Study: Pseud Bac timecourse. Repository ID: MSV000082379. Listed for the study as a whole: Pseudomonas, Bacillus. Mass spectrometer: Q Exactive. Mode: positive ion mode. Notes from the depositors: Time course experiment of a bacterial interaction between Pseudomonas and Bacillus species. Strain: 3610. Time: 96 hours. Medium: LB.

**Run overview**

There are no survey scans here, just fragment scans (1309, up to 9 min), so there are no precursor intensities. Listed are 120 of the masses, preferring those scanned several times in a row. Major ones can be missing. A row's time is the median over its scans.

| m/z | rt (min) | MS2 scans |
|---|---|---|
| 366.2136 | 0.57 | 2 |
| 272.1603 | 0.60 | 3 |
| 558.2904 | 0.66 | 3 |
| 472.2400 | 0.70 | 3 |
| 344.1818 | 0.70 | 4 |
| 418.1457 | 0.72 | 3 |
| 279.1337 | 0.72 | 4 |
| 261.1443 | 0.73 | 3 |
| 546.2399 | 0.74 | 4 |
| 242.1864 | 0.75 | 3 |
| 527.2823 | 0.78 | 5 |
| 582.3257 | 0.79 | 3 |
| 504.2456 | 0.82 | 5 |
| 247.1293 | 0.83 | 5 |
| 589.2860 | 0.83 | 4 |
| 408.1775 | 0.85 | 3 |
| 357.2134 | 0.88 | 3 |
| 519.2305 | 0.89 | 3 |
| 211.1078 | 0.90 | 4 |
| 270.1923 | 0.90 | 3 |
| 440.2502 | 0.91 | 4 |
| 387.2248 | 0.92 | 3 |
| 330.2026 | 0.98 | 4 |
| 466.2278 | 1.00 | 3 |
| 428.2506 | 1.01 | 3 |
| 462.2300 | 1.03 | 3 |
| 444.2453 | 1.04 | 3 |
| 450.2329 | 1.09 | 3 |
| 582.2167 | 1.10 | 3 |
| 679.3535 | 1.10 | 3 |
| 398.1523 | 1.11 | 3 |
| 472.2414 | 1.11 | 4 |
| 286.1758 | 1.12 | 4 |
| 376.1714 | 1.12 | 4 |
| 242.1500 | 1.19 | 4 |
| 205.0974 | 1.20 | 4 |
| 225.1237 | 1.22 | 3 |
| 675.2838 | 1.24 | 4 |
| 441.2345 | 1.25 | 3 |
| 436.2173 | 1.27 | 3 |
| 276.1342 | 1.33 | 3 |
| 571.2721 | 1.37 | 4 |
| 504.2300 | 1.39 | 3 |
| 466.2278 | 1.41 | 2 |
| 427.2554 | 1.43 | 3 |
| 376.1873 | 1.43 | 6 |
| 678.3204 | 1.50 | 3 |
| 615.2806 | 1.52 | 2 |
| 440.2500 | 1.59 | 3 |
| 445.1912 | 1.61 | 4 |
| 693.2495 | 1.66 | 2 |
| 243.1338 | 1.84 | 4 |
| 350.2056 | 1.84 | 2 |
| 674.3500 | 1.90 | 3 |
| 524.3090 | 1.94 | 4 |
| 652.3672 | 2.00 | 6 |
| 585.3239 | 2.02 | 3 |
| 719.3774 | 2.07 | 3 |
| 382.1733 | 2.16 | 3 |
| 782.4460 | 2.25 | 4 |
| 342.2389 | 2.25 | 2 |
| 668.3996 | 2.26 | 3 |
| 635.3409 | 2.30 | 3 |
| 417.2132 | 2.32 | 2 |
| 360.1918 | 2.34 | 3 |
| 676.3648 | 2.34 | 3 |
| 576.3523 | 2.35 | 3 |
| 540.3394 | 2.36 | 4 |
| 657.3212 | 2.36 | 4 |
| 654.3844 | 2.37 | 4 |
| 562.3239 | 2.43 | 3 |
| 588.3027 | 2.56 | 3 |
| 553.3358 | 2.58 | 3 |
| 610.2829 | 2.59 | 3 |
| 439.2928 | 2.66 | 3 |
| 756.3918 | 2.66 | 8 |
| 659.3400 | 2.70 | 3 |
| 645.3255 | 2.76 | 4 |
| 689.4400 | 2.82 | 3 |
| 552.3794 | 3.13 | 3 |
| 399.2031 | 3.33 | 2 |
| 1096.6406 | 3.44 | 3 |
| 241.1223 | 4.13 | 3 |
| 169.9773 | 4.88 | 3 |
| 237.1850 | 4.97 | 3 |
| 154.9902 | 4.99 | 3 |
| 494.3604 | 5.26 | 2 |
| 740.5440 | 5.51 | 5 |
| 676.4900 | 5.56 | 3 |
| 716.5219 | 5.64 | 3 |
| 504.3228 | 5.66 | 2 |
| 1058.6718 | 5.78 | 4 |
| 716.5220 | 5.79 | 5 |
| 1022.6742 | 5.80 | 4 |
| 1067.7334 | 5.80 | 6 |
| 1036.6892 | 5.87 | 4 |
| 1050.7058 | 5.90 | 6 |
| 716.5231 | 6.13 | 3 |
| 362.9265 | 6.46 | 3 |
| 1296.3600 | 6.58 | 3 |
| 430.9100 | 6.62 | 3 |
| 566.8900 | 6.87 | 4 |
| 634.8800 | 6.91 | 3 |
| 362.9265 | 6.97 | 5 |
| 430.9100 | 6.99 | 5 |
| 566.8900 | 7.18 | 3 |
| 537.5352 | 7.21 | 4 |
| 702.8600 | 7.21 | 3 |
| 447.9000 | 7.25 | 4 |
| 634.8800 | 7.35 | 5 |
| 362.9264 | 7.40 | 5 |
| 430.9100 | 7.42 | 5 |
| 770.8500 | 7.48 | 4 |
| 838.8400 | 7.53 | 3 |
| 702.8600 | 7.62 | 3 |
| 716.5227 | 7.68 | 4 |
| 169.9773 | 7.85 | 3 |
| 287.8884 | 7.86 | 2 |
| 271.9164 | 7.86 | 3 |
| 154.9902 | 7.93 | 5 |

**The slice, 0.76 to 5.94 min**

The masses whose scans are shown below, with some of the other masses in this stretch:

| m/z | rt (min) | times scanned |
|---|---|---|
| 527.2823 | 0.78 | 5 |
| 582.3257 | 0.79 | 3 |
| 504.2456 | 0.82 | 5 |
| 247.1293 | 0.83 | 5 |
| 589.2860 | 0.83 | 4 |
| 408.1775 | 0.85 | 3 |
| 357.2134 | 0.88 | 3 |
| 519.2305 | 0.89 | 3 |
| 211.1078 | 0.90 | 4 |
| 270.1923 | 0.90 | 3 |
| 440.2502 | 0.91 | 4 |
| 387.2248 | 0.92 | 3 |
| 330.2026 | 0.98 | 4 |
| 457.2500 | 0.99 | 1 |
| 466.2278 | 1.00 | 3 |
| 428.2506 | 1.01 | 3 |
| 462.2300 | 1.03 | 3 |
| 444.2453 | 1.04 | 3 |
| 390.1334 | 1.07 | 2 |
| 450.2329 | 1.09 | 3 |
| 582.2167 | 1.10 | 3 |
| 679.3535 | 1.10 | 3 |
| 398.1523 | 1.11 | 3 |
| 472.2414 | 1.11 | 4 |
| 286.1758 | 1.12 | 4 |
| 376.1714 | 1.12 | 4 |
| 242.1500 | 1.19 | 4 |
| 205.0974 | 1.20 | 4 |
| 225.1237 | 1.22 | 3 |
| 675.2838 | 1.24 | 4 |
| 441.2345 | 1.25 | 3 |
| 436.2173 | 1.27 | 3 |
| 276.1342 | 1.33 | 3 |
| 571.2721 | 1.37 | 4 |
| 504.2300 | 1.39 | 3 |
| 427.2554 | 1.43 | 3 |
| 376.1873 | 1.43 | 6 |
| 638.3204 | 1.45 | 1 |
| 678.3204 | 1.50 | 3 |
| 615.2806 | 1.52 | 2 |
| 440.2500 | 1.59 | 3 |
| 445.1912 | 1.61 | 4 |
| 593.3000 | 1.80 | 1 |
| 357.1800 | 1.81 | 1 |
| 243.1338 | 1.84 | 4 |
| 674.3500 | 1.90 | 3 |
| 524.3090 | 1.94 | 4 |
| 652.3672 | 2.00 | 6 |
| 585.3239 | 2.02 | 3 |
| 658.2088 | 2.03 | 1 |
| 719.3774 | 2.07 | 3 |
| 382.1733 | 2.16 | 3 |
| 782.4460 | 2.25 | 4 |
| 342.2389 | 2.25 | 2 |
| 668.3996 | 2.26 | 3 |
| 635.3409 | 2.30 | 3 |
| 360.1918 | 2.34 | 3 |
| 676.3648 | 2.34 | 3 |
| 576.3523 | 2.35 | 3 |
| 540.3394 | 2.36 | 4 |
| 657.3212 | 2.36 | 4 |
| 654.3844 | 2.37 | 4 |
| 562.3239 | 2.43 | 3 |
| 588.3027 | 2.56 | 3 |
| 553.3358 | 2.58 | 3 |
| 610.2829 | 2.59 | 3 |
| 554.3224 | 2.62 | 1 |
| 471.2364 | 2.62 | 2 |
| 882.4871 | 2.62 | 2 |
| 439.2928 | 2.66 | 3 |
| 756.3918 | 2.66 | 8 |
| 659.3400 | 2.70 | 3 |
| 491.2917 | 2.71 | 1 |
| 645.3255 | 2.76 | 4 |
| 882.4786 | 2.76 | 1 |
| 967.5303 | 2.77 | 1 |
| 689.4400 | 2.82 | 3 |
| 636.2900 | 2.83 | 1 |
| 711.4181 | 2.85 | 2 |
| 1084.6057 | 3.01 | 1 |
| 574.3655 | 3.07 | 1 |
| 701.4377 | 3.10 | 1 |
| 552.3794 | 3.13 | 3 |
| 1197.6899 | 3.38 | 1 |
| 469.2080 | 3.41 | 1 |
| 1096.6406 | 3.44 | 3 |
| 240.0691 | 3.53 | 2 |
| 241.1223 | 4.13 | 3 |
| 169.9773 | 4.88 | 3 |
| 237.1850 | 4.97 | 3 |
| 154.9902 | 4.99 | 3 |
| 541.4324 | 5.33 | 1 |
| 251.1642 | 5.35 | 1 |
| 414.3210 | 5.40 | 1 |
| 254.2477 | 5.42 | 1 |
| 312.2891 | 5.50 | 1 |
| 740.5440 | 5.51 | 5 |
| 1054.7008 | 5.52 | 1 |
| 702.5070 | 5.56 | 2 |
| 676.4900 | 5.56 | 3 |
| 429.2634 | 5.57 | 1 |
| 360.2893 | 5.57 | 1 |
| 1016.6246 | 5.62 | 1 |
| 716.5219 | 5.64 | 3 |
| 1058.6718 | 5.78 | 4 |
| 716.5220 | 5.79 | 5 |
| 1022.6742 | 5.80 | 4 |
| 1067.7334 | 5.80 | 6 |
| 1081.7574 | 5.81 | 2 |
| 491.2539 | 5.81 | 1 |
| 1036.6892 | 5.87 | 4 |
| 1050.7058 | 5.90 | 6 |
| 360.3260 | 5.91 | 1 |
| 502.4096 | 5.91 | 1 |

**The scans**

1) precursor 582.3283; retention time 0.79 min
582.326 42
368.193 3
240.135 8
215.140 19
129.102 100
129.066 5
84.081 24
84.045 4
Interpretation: Low-mass fragments fit 129.102 C6H13N2O+, 129.066 C5H9N2O2+, 84.081 C5H10N+. Formula candidates: C31H44N5O6+, score 0.28. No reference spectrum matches.

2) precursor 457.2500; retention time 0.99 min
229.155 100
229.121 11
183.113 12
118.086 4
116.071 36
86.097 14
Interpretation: Low-mass fragments fit 116.071 C5H10NO2+, 86.097 C5H12N+. Formula candidates: C17H37N4O10+, score 0.42. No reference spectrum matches.

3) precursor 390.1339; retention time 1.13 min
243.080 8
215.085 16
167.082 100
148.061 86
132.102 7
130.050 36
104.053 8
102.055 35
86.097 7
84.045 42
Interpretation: Ion formula C15H24N3O7S+; adduct and structure open. Class: Polypeptides.
Ranked candidates: Glu-Met-Glu, CSCCC(NC(=O)C(N)CCC(=O)O)C(=O)NC(CCC(=O)O)C(=O)O as [M+H-H2O]+, p=0.24 | CSCCC(NC(=O)C1CCC(=O)N1)C(=O)NC(CCC(=O)O)C(=O)O as [M+H]+ (in silico), p=0.13 | not listed, p=0.63

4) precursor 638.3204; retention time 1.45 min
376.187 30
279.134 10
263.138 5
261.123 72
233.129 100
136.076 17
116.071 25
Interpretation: Low-mass fragments fit 136.076 C8H10NO+, 116.071 C5H10NO2+. No formula scored well. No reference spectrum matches.

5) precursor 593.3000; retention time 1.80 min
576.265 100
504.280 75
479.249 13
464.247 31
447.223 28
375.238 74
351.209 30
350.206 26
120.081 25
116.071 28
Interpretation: Low-mass fragments fit 120.081 C8H10N+, 116.071 C5H10NO2+. No formula scored well. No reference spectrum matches.

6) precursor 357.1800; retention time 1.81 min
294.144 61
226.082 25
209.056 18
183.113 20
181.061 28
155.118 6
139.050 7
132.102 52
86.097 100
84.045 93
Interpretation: Low-mass fragments fit 155.118 C8H15N2O+, 139.050 C6H7N2O2+, 132.102 C6H14NO2+, 86.097 C5H12N+, 84.045 C4H6NO+. No formula scored well. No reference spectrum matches.

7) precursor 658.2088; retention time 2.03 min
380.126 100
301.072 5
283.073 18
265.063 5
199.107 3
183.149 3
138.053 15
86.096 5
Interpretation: Low-mass fragments fit 86.096 C5H12N+. Formula candidates: C27H36N3O16+, score 0.08. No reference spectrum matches.

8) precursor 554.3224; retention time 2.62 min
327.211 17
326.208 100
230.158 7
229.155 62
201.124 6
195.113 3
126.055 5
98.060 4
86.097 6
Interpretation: Low-mass fragments fit 126.055 C6H8NO2+, 86.097 C5H12N+. Formula candidates: C31H44N3O6+, score 0.37. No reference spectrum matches.

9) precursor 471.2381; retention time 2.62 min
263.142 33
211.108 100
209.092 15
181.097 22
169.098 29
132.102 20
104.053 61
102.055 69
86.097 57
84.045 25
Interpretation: Low-mass fragments fit 169.098 C8H13N2O2+, 132.102 C6H14NO2+, 102.055 C4H8NO2+, 86.097 C5H12N+, 84.045 C4H6NO+. Formula candidates: C20H35N6O5S+, score 0.15. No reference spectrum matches.

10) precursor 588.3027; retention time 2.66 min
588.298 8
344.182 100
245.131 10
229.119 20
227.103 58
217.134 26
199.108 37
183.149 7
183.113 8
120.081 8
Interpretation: Ion C29H42N5O8+, likely [M+H]+ of C29H41N5O8; structure open.
Ranked candidates for C29H41N5O8 [M+H]+: CC(C)C(NC(=O)C(CCC(=O)O)NC(=O)C1CCCN1C(=O)C(Cc1ccccc1)NC(=O)C1CCCN1)C(=O)O (in silico), p=0.22 | not listed, p=0.78

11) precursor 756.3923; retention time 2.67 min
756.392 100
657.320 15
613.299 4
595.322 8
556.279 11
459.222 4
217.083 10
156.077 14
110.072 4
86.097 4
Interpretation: Low-mass fragments fit 86.097 C5H12N+. No formula scored well. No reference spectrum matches.

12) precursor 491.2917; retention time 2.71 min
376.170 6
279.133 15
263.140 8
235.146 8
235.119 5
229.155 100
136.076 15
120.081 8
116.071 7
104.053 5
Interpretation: Low-mass fragments fit 136.076 C8H10NO+, 120.081 C8H10N+, 116.071 C5H10NO2+. No formula scored well. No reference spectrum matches.

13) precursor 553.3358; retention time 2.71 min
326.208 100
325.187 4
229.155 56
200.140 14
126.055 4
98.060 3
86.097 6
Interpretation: [M+H]+ of C26H44N6O7; a weak lead is CCC(C)C(NC(=O)C(N)CC(N)=O)C(=O)N1CCCC1C(=O)N1CCCC1C(=O)NC(CC(C)C)C(=O)O or something close to it. Class: Polypeptides.

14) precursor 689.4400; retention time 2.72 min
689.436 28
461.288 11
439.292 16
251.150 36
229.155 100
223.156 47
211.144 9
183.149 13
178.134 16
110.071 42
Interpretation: Low-mass fragments fit 110.071 C5H8N3+. No formula scored well. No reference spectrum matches.

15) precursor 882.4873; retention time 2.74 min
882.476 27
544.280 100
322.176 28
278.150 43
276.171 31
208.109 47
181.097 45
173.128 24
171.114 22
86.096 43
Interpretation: Low-mass fragments fit 86.096 C5H12N+. No formula scored well. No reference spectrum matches.

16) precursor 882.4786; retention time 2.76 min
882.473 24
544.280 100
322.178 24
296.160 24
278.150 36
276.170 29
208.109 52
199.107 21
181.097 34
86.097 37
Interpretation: Low-mass fragments fit 86.097 C5H12N+. No formula scored well. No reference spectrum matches.

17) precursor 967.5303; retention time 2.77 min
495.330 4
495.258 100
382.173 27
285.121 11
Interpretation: Ion formula probably C50H72N8NaO10+. This ion alone may not settle the call.

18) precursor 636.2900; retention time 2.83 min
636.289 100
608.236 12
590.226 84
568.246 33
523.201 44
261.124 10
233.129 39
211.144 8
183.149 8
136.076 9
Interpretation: Low-mass fragments fit 136.076 C8H10NO+. No formula scored well. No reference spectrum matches.

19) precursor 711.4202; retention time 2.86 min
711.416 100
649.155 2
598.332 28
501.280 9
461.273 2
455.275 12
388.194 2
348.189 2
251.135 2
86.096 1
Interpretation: Ion C34H56N8NaO7+, likely [M+Na]+ of C34H56N8O7; structure open.
Ranked candidates for C34H56N8O7 [M+Na]+: CC(C)CC(NC(=O)C1CCCN1C(=O)C(CC(C)C)NC(=O)C1CCCN1C(=O)C(CC(C)C)NC(=O)C(N)Cc1cnc[nH]1)C(=O)O, p=0.27 | not listed, p=0.73

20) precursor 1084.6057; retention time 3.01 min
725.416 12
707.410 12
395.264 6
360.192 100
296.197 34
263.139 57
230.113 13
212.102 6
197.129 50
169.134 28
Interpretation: [M+H]+ of C52H81N11O14; a weak lead is CC(C)C(NC(=O)C(NC(=O)C1CCCN1C(=O)C(NC(=O)C(CCC(N)=O)NC(=O)C(N)C(C)O)C(C)O)C(C)C)C(=O)NC(C(=O)N1CCCC1C(=O)N1CCCC1C(=O)NC(Cc1ccccc1)C(=O)O)C(C)C or something close to it. Class: Carboxylic acids and derivatives.
Ranked candidates for C52H81N11O14 [M+H]+: CC(C)C(NC(=O)C(NC(=O)C1CCCN1C(=O)C(NC(=O)C(CCC(N)=O)NC(=O)C(N)C(C)O)C(C)O)C(C)C)C(=O)NC(C(=O)N1CCCC1C(=O)N1CCCC1C(=O)NC(Cc1ccccc1)C(=O)O)C(C)C, p=0.35 | not listed, p=0.65

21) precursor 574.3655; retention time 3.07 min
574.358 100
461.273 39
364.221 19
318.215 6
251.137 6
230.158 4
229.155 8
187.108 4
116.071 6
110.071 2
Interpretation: Low-mass fragments fit 116.071 C5H10NO2+, 110.071 C5H8N3+. No formula scored well. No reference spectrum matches.

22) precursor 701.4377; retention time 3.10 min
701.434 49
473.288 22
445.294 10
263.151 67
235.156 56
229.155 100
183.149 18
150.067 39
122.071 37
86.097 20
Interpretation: Ion formula probably C35H57N8O7+.

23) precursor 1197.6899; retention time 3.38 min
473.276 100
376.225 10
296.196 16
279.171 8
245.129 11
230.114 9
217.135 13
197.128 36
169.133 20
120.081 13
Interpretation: Low-mass fragments fit 169.133 C9H17N2O+, 120.081 C8H10N+. No formula scored well. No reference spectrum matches.

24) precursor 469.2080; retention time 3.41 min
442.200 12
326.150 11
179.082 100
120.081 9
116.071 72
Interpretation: Fragments: 326.150 C18H20N3O3+, 179.082 C9H11N2O2+, 120.081 C8H10N+, 116.071 C5H10NO2+. Ion C24H29N4O6+, likely [M+H]+ of C24H28N4O6; structure open.

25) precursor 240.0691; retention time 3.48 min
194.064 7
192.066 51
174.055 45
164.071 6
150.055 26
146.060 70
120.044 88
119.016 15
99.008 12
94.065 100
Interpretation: Precursor loses CH4S to 192.066. Assigned ions: 192.066 C10H10NO3+, 146.060 C9H8NO+, 120.044 C7H6NO+, 94.065 C6H8N+. Tentatively Thiobutacin, CSC(CC(=O)c1ccccc1N)C(=O)O (C11H13NO3S, [M+H]+).
Ranked candidates for C11H13NO3S [M+H]+: Thiobutacin, CSC(CC(=O)c1ccccc1N)C(=O)O, p=0.68 | 4-anilino-2-methylsulfanyl-4-oxobutanoic acid, CSC(CC(=O)Nc1ccccc1)C(=O)O, p=0.06 | not listed, p=0.26

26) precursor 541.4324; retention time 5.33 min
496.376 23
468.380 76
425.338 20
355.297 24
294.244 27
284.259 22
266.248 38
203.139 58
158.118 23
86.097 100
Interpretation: Ion C29H57N4O5+, likely [M+NH4]+ of C29H53N3O5; structure open. Class: Peptidomimetics.

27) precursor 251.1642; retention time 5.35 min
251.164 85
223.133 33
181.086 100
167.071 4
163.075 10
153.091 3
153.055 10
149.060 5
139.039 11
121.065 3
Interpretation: Ion formula C15H23O3+; adduct and structure open.

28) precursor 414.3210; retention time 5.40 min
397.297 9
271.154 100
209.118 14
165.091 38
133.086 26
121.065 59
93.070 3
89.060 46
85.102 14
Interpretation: Fragment formulas: 271.154 C14H23O5+, 121.065 C8H9O+. Ion formula C23H44NO5+; adduct and structure open.

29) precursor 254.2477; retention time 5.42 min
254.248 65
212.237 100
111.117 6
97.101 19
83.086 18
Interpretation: Ion formula C16H32NO+; adduct and structure open.

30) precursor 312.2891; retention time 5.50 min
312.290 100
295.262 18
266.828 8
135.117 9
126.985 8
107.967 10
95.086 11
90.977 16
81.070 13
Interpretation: Ion formula C19H38NO2+; adduct and structure open.

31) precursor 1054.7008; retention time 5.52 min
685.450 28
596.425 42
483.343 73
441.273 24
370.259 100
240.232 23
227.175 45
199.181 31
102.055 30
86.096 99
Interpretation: Assigned ions: 370.259 C20H36NO5+, 86.096 C5H12N+. Ion formula C53H96N7O14+; adduct and structure open. Class: Carboxylic acids and derivatives.

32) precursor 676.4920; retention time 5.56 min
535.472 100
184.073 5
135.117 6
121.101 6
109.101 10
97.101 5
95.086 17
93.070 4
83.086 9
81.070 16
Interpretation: phosphatidylethanolamine; PE 31:1; C36H70NO8P; [M+H]+.

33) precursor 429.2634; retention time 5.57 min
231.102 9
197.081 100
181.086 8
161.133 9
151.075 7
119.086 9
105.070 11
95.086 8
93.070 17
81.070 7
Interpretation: Fragment formulas: 197.081 C10H13O4+, 105.070 C8H9+, 93.070 C7H9+. Ion formula C26H37O5+; adduct and structure open. Class: Prenol lipids.

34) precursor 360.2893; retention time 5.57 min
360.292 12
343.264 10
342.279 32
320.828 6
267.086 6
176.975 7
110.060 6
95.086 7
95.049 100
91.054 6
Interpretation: Ion formula C23H38NO2+; adduct and structure open.

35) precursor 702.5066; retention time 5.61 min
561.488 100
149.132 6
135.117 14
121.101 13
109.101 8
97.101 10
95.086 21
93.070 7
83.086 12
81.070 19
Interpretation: Lipid: PE 33:2 (C38H72NO8P, [M+H]+).

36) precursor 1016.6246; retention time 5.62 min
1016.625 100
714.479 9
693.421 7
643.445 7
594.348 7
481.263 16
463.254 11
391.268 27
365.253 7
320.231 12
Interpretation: Ion C50H87N7NaO13+, likely [M+Na]+ of C50H87N7O13; structure open. Class: Peptidomimetics.
Ranked candidates for C50H87N7O13 [M+Na]+: CC(C)CCCCCCCC1CC(=O)NC(CCC(=O)O)C(=O)NC(CC(C)C)C(=O)NC(CC(C)C)C(=O)NC(C(C)C)C(=O)NC(CC(=O)O)C(=O)NC(CC(C)C)C(=O)NC(C(C)C)C(=O)O1, p=0.43 | CCC(C)CCCCCCC1CC(=O)NC(CCC(=O)O)C(=O)NC(CC(C)C)C(=O)NC(CC(C)C)C(=O)NC(C(C)C)C(=O)NC(CC(=O)O)C(=O)NC(CC(C)C)C(=O)NC(C(C)C)C(=O)O1, p=0.06 | not listed, p=0.51

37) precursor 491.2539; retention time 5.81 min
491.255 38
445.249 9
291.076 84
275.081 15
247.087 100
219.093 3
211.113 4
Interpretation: Assigned ions: 291.076 C17H11N2O3+, 247.087 C16H11N2O+. Ion formula probably C29H35N2O5+.

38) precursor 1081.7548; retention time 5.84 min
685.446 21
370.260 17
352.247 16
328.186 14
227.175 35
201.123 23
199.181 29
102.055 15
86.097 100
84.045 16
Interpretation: Ion C55H101N8O13+, likely [M+NH4]+ of C55H97N7O13; structure open.

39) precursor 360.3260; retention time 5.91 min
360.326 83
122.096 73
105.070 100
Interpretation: Fragments: 122.096 C8H12N+, 105.070 C8H9+. Ion C24H42NO+, likely [M+H]+ of C24H41NO; structure open. Class: Fatty Acyls.

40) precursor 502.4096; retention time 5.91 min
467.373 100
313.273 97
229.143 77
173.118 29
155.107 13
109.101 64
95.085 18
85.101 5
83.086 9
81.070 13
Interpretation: Ion formula probably C28H56NO6+.

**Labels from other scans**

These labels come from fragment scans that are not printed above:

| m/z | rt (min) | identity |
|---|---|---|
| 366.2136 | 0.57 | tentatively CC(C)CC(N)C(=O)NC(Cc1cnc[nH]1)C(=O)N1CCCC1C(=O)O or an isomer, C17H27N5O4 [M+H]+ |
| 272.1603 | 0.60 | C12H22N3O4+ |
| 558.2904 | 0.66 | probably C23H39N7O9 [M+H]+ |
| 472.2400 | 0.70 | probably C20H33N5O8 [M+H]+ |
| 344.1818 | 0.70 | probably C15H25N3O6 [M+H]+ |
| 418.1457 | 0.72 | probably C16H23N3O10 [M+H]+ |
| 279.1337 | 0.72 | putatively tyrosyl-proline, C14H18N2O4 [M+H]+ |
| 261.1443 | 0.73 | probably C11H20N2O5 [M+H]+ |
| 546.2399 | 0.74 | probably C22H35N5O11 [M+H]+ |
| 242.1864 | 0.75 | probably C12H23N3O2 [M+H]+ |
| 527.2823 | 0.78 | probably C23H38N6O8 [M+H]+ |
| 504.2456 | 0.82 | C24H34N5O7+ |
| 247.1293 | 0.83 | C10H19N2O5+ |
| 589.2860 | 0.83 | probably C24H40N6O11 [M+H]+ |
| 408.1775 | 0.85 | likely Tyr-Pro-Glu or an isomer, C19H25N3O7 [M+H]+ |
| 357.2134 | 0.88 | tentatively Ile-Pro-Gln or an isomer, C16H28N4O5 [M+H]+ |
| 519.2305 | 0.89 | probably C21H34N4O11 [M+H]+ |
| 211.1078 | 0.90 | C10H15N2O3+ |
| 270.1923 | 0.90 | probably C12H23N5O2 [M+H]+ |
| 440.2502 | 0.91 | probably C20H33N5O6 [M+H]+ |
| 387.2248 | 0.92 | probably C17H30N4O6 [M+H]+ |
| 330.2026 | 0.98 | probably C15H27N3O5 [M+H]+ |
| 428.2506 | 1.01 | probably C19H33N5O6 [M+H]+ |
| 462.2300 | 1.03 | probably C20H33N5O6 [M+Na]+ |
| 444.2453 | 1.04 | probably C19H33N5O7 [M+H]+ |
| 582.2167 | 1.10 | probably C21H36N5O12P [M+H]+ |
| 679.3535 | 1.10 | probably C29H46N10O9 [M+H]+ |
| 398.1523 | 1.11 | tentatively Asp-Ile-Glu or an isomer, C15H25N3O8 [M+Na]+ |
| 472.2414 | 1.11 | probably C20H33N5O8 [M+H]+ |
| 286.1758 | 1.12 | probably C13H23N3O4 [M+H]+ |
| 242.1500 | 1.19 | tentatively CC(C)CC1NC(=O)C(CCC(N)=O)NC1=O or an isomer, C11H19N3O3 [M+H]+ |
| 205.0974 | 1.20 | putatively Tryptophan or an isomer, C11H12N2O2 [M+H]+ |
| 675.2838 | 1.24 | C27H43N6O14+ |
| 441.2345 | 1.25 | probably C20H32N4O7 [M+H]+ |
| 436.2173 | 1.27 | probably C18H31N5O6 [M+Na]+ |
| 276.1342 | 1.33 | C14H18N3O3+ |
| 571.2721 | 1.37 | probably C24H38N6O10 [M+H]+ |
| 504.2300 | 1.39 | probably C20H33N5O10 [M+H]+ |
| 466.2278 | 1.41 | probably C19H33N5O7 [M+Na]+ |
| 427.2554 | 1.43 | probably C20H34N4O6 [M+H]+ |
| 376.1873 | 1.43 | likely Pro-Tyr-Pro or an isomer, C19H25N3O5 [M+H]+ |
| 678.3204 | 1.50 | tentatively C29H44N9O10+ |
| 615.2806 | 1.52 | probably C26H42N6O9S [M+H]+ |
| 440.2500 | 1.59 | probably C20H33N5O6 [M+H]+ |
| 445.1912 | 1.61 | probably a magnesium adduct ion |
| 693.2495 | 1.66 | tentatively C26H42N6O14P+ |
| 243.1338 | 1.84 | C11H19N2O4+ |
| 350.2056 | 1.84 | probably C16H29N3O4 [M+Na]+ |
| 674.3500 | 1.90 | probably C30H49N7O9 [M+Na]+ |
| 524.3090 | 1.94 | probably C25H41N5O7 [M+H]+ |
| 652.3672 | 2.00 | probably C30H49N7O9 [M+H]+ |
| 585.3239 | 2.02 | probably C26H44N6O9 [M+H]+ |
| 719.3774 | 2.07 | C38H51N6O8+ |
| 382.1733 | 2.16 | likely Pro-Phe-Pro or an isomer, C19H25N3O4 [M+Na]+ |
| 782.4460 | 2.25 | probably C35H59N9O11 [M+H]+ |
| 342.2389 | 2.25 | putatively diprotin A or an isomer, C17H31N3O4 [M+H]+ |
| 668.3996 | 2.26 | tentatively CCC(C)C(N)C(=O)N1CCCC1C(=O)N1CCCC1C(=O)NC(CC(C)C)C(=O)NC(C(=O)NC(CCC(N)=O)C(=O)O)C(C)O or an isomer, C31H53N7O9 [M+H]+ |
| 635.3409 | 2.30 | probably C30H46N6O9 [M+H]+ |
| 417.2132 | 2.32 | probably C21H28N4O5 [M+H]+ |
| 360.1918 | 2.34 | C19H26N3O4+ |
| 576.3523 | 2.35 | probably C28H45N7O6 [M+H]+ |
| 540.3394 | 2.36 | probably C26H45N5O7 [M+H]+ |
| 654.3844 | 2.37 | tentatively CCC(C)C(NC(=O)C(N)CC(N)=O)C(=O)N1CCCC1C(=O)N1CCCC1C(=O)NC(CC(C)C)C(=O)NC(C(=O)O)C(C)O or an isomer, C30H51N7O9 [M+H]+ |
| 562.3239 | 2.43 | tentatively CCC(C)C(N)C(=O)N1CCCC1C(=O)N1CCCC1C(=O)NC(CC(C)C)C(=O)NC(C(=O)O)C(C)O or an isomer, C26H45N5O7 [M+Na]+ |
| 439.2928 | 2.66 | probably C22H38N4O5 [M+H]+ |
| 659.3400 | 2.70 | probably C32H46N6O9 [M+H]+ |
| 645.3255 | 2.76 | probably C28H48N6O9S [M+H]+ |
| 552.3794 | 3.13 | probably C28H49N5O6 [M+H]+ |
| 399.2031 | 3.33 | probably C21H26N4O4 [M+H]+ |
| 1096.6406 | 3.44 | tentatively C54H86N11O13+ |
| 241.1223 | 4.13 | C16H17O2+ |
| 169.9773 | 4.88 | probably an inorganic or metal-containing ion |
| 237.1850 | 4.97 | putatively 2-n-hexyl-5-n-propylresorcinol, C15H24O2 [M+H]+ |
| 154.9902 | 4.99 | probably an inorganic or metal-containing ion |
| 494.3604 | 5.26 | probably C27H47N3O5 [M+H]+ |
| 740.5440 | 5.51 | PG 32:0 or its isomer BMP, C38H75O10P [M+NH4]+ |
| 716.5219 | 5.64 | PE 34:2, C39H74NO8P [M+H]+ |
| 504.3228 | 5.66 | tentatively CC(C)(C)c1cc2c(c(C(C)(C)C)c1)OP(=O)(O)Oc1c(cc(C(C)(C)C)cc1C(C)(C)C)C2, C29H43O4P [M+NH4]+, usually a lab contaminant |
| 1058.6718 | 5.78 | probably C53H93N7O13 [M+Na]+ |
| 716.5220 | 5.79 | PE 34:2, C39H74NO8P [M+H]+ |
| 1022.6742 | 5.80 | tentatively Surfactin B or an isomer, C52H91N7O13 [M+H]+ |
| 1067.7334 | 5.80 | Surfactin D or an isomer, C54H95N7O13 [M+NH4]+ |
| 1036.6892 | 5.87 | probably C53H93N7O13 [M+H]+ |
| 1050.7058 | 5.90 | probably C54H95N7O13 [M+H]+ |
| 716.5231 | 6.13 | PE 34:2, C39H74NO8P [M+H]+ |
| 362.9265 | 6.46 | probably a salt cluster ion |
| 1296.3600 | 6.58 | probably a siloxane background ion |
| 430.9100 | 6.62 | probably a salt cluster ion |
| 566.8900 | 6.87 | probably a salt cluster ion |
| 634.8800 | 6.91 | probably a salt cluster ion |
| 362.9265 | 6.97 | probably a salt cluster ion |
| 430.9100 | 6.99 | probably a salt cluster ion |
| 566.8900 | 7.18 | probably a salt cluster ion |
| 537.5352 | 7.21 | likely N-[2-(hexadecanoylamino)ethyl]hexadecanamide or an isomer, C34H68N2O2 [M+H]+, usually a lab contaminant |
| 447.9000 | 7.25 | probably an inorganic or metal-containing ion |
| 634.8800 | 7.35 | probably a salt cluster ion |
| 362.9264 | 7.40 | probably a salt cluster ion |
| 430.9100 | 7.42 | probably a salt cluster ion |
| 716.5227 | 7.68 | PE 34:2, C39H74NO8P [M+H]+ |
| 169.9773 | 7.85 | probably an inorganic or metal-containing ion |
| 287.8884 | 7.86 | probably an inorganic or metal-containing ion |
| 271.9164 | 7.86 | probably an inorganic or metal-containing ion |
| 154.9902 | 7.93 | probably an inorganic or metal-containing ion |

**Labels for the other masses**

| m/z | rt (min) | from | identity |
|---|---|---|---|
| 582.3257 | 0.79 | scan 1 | no label |
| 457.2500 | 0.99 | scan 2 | no label |
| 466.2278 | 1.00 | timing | probably [M+Na]+ of the molecule that gives 444.2453 (C19H33N5O7) |
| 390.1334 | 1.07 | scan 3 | C15H24N3O7S+ |
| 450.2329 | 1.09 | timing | probably [M+Na]+ of the molecule that gives 428.2506 (C19H33N5O6) |
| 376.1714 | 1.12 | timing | probably [M+H]+ of the molecule that gives 398.1523 (tentatively Asp-Ile-Glu or an isomer) |
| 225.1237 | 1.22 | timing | probably [M+H-NH3]+ of the molecule that gives 242.1500 (tentatively CC(C)CC1NC(=O)C(CCC(N)=O)NC1=O or an isomer) |
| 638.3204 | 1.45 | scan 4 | no label |
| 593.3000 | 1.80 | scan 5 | no label |
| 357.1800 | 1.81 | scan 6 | no label |
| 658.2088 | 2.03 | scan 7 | no label |
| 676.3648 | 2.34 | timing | probably [M+Na]+ of the molecule that gives 654.3844 (C30H51N7O9) |
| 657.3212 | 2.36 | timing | probably [M+Na]+ of the molecule that gives 635.3409 (C30H46N6O9) |
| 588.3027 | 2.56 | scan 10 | probably C29H41N5O8 [M+H]+ |
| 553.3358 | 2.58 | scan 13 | tentatively CCC(C)C(NC(=O)C(N)CC(N)=O)C(=O)N1CCCC1C(=O)N1CCCC1C(=O)NC(CC(C)C)C(=O)O or an isomer, C26H44N6O7 [M+H]+ |
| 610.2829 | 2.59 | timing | probably [M+Na]+ of the molecule that gives 588.3027 (C29H41N5O8) |
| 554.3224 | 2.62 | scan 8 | no label |
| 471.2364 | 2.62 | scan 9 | no label |
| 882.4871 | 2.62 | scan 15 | no label |
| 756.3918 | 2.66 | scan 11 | no label |
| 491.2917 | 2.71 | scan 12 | no label |
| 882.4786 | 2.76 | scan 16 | no label |
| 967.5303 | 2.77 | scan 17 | tentatively C50H72N8NaO10+ |
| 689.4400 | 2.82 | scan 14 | no label |
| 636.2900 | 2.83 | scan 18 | no label |
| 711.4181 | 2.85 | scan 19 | probably C34H56N8O7 [M+Na]+ |
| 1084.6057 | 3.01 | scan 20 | tentatively CC(C)C(NC(=O)C(NC(=O)C1CCCN1C(=O)C(NC(=O)C(CCC(N)=O)NC(=O)C(N)C(C)O)C(C)O)C(C)C)C(=O)NC(C(=O)N1CCCC1C(=O)N1CCCC1C(=O)NC(Cc1ccccc1)C(=O)O)C(C)C or an isomer, C52H81N11O14 [M+H]+ |
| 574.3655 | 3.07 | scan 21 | no label |
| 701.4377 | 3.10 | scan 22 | tentatively C35H57N8O7+ |
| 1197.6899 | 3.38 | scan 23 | no label |
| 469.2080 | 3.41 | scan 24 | probably C24H28N4O6 [M+H]+ |
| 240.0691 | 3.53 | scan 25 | tentatively Thiobutacin, C11H13NO3S [M+H]+ |
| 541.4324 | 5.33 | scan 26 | probably C29H53N3O5 [M+NH4]+ |
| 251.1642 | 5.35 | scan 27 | C15H23O3+ |
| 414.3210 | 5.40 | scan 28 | C23H44NO5+ |
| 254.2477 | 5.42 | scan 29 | C16H32NO+ |
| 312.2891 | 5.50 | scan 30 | C19H38NO2+ |
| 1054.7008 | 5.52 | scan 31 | C53H96N7O14+ |
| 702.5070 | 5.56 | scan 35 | PE 33:2, C38H72NO8P [M+H]+ |
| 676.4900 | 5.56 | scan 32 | PE 31:1, C36H70NO8P [M+H]+ |
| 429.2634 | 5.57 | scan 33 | C26H37O5+ |
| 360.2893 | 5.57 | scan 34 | C23H38NO2+ |
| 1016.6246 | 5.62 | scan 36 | probably C50H87N7O13 [M+Na]+ |
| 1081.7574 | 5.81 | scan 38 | probably C55H97N7O13 [M+NH4]+ |
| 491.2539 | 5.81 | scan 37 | tentatively C29H35N2O5+ |
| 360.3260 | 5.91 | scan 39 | probably C24H41NO [M+H]+ |
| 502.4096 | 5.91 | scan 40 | tentatively C28H56NO6+ |
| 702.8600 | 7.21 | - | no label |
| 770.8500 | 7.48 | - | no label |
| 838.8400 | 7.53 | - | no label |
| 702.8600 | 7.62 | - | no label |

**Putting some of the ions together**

- At 1.01 min, 2 masses probably come from one molecule, C19H33N5O6: 428.2506 [M+H]+ and 450.2329 [M+Na]+.
- At 1.04 min, 2 masses probably come from one molecule, C19H33N5O7: 444.2453 [M+H]+ and 466.2278 [M+Na]+.
- At 1.11 min, 2 masses probably come from one molecule, tentatively Asp-Ile-Glu or an isomer (C15H25N3O8): 398.1523 [M+Na]+ and 376.1714 [M+H]+.
- At 1.19 min, 2 masses probably come from one molecule, tentatively CC(C)CC1NC(=O)C(CCC(N)=O)NC1=O or an isomer (C11H19N3O3): 242.1500 [M+H]+ and 225.1237 [M+H-NH3]+.
- At 2.30 min, 2 masses probably come from one molecule, C30H46N6O9: 635.3409 [M+H]+ and 657.3212 [M+Na]+.
- At 2.37 min, 2 masses probably come from one molecule, tentatively CCC(C)C(NC(=O)C(N)CC(N)=O)C(=O)N1CCCC1C(=O)N1CCCC1C(=O)NC(CC(C)C)C(=O)NC(C(=O)O)C(C)O or an isomer (C30H51N7O9): 654.3844 [M+H]+ and 676.3648 [M+Na]+.
- At 2.56 min, 2 masses probably come from one molecule, C29H41N5O8: 588.3027 [M+H]+ and 610.2829 [M+Na]+.